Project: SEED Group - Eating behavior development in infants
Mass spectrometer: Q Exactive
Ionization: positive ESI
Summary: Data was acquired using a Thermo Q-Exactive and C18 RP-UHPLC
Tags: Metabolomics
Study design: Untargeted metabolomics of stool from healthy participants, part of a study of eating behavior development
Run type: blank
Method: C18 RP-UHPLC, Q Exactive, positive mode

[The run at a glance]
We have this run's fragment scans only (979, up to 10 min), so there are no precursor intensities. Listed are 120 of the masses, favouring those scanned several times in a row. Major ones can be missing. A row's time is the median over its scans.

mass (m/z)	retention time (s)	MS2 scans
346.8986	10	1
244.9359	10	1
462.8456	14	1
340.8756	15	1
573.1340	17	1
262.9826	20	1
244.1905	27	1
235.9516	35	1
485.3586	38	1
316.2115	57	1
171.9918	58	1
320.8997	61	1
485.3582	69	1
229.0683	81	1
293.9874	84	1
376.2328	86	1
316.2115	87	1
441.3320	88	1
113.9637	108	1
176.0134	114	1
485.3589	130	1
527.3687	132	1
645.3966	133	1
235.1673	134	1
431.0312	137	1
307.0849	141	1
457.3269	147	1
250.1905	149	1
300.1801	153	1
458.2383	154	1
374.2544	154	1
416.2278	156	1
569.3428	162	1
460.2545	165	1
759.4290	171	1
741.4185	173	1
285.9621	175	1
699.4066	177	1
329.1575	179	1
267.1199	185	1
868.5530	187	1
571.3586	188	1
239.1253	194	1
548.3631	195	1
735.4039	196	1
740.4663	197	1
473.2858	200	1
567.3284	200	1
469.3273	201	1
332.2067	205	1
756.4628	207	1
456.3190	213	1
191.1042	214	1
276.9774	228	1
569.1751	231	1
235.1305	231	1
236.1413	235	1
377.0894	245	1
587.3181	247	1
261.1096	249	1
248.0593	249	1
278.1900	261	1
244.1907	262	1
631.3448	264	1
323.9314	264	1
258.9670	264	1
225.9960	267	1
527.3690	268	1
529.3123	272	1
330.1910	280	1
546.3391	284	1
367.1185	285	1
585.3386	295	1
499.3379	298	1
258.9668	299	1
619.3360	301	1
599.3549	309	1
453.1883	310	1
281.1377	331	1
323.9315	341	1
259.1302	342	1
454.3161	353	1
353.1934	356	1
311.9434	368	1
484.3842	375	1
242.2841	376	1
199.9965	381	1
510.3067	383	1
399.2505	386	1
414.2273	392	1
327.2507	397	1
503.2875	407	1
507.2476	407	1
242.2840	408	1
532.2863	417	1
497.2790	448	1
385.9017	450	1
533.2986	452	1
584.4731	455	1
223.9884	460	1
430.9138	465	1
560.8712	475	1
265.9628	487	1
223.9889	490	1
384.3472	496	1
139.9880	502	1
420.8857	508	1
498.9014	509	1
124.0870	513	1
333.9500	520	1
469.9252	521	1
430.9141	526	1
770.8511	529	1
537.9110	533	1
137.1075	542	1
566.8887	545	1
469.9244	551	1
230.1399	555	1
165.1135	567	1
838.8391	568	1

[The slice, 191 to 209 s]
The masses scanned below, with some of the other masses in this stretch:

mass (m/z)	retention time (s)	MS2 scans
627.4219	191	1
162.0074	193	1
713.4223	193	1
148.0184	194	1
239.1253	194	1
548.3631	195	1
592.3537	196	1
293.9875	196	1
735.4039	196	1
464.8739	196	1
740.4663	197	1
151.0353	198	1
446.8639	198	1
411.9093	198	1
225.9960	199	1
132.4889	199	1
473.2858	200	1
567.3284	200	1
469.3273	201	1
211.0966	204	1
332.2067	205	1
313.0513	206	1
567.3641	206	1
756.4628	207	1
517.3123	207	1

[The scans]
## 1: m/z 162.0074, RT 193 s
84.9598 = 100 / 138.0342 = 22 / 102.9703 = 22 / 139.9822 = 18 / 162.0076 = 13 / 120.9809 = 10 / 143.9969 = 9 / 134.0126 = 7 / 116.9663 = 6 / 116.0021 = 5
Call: Likely metal adduct ion. (p = 0.64)

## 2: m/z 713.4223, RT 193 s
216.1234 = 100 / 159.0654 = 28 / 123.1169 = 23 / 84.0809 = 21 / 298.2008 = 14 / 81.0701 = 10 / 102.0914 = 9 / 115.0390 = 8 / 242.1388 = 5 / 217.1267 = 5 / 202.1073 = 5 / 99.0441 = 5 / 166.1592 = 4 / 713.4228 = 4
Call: Ion formula probably C36H61N2O12+. (p = 0.67).
Fragment ions: 713.4228 C36H61N2O12+ (precursor); 298.2008 C16H28NO4+; 242.1388 C12H20NO4+; 216.1234 C10H18NO4+; 202.1073 C9H16NO4+; 166.1592 C11H20N+; 159.0654 C7H11O4+; 123.1169 C9H15+; 115.0390 C5H7O3+; 102.0914 C5H12NO+; 99.0441 C5H7O2+; 84.0809 C5H10N+; 81.0701 C6H9+

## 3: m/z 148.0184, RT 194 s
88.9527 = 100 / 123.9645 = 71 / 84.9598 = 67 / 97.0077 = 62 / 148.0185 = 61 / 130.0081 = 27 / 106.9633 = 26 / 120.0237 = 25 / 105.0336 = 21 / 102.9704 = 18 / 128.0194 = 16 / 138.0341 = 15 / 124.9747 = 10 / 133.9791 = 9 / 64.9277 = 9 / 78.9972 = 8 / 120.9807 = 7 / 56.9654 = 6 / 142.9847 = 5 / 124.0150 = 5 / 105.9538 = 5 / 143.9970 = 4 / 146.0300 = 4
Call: Losses from the precursor: H2O to 130.0081, CO to 120.0237. Formula: undetermined. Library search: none.

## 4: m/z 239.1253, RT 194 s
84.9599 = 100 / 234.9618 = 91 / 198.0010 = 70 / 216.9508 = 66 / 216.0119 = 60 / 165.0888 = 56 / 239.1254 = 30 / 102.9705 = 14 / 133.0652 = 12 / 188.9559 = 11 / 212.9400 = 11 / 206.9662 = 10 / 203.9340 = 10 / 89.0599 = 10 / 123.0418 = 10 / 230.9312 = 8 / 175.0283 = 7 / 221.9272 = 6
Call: Ion formula probably C11H20NaO4+. This scan alone may not settle the call. Some main peaks are unassigned, so the spectrum may be mixed.

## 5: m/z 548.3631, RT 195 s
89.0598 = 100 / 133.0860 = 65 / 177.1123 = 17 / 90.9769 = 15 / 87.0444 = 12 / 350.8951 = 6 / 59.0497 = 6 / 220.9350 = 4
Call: C24H54NO12+; most likely C24H50O12 as [M+NH4]+. No structure assigned. (p = 0.92). Likely class: Organooxygen compounds.
Chance of each structure for C24H50O12 [M+NH4]+: CCOCCOCCOCCOCCOCCOCCOCCOCCOCCOCCOCCO (in silico): 13%; something else: 87%
Fragment ions: 177.1123 C8H17O4+; 133.0860 C6H13O3+; 89.0598 C4H9O2+; 87.0444 C4H7O2+; 59.0497 C3H7O+

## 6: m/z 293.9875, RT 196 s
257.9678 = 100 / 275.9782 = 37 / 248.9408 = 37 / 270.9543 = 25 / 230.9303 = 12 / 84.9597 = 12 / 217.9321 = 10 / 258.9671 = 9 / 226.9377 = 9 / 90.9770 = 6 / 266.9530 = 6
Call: Likely inorganic or metal-containing ion. (p = 0.80)

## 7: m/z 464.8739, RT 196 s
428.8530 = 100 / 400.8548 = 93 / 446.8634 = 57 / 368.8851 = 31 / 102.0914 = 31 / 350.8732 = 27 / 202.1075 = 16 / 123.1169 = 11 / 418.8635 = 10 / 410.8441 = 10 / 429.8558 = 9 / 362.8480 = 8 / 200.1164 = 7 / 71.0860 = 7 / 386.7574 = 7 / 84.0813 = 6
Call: Likely inorganic or metal-containing ion. (p = 0.80)

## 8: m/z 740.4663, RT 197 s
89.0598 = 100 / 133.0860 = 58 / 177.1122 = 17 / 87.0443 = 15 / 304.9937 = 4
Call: [M+NH4]+ of C32H66O17, probably HO-PEG16-OH, OCCOCCOCCOCCOCCOCCOCCOCCOCCOCCOCCOCCOCCOCCOCCOCCO. (p = 0.83). Likely class: Organooxygen compounds.
Chance of each structure for C32H66O17 [M+NH4]+: HO-PEG16-OH, OCCOCCOCCOCCOCCOCCOCCOCCOCCOCCOCCOCCOCCOCCOCCOCCO: 83%; something else: 17%
Fragment ions: 177.1122 C8H17O4+ (*CCOCCOCCOCCO); 133.0860 C6H13O3+ (*CCOCCOCCO); 89.0598 C4H9O2+ (*CCOCCO); 87.0443 C4H7O2+

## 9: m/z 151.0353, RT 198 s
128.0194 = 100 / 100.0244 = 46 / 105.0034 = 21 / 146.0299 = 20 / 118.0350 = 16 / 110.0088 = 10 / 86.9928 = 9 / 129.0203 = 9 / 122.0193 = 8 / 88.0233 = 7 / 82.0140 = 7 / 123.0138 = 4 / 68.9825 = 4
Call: Likely magnesium adduct ion: MgC5H7N2O2+. (p = 0.79)

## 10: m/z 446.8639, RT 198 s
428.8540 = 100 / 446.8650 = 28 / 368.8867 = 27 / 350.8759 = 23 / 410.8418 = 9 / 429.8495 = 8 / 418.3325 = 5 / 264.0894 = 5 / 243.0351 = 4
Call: Likely inorganic or metal-containing ion. (p = 0.80)

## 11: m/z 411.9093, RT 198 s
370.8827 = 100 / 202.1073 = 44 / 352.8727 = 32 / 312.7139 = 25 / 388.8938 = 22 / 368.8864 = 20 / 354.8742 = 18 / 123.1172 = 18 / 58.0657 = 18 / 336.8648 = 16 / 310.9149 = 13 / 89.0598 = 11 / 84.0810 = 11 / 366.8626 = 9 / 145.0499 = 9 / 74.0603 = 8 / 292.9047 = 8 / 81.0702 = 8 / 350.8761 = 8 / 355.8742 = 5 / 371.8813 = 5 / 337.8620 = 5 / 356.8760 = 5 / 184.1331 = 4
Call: Likely inorganic or metal-containing ion. (p = 0.80)

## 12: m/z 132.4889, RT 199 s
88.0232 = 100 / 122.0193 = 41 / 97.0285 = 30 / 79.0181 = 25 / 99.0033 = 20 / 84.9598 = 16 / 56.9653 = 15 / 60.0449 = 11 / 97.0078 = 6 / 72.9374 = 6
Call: Formula: undetermined. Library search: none.

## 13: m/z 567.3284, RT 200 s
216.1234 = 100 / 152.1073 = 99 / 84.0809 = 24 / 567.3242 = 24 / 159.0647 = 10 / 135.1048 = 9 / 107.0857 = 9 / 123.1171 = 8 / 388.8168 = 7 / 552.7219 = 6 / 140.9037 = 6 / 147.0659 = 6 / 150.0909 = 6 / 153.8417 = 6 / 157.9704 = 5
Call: By mass alone: 152.1073 C9H14NO+, 123.1171 C9H15+, 107.0857 C8H11+, 84.0809 C5H10N+. Often a marker: 84.0809 (lysine or pipecolate immonium); isomers are possible. Candidate ion formulas, none certain: C29H47N2O9+ 0.10. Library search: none.

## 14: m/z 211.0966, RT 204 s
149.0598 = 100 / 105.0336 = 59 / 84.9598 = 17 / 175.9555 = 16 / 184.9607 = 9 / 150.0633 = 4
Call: C11H15O4+; most likely C11H14O4 as [M+H]+. No structure assigned. This scan alone may not settle the call. (p = 0.77).
Chance of each structure for C11H14O4 [M+H]+: 2-(2-Hydroxyethoxy)ethyl benzoate, O=C(OCCOCCO)c1ccccc1: 12%; something else: 88%
Fragment ions: 149.0598 C9H9O2+ (C2H6O2 lost); 105.0336 C7H5O+

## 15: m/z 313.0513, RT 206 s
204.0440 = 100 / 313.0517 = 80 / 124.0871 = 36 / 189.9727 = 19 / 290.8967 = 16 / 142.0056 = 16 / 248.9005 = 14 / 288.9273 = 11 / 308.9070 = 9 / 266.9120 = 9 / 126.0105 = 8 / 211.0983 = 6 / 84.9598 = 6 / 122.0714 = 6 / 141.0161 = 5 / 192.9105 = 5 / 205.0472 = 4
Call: Ion formula probably C12H14ClN4O2S+. (p = 0.61).
Fragment ions: 313.0517 C12H14ClN4O2S+ (precursor); 211.0983 C12H11N4+; 204.0440 C11H9ClN2+•; 189.9727 C6H5ClNO2S+; 142.0056 C6H5ClNO+; 126.0105 C6H5ClN+; 124.0871 C6H10N3+; 122.0714 C6H8N3+

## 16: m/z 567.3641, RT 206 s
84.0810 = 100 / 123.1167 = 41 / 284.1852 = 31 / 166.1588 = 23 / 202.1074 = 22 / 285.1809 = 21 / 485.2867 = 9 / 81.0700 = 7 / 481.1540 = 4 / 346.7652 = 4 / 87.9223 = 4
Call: By mass alone: 166.1588 C11H20N+, 123.1167 C9H15+, 84.0810 C5H10N+, 81.0700 C6H9+. Often a marker: 84.0810 (lysine or pipecolate immonium); isomers are possible. Candidate ion formulas, none certain: C30H51N2O8+ 0.42. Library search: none.

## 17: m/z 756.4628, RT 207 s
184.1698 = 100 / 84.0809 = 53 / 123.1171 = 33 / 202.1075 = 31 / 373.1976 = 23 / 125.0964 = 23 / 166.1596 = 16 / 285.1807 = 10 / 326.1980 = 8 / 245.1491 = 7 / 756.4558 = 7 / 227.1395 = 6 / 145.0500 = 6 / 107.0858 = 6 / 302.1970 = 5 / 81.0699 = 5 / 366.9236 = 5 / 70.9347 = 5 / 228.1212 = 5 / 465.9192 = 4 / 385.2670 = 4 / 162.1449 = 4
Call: By mass alone: 166.1596 C11H20N+, 125.0964 C8H13O+, 123.1171 C9H15+, 107.0858 C8H11+, 84.0809 C5H10N+, 81.0699 C6H9+. Often a marker: 84.0809 (lysine or pipecolate immonium); isomers are possible. Candidate ion formulas, none certain: C38H66N3O12+ 0.14. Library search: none.

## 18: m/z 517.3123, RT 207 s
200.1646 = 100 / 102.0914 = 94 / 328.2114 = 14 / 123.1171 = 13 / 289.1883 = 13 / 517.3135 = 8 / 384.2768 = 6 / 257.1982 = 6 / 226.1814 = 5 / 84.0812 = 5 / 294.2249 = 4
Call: By mass alone: 123.1171 C9H15+, 102.0914 C5H12NO+. Candidate ion formulas, none certain: C25H45N2O9+ 0.15. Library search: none.

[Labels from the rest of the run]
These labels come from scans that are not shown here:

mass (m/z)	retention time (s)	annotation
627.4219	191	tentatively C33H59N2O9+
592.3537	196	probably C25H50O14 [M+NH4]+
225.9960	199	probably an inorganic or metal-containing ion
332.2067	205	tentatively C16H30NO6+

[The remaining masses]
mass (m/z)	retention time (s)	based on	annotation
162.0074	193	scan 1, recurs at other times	probably a metal adduct ion (perhaps background, or a peak's tail)
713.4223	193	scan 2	tentatively C36H61N2O12+
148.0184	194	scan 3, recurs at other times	not assigned (perhaps background, or a peak's tail)
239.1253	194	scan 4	tentatively C11H20NaO4+ (the spectrum may be mixed)
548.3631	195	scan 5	probably C24H50O12 [M+NH4]+
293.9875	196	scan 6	probably an inorganic or metal-containing ion
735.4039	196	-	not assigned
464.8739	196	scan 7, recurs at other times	probably an inorganic or metal-containing ion (perhaps background, or a peak's tail)
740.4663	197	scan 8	likely HO-PEG16-OH, C32H66O17 [M+NH4]+, usually a lab contaminant
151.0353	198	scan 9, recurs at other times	probably a magnesium adduct ion (perhaps background, or a peak's tail)
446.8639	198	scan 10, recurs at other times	probably an inorganic or metal-containing ion (perhaps background, or a peak's tail)
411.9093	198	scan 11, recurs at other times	probably an inorganic or metal-containing ion (perhaps background, or a peak's tail)
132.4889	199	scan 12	not assigned
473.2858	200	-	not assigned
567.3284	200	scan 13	not assigned
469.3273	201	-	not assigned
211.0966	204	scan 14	probably C11H14O4 [M+H]+
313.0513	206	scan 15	tentatively C12H14ClN4O2S+
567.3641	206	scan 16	not assigned
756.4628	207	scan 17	not assigned
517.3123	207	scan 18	not assigned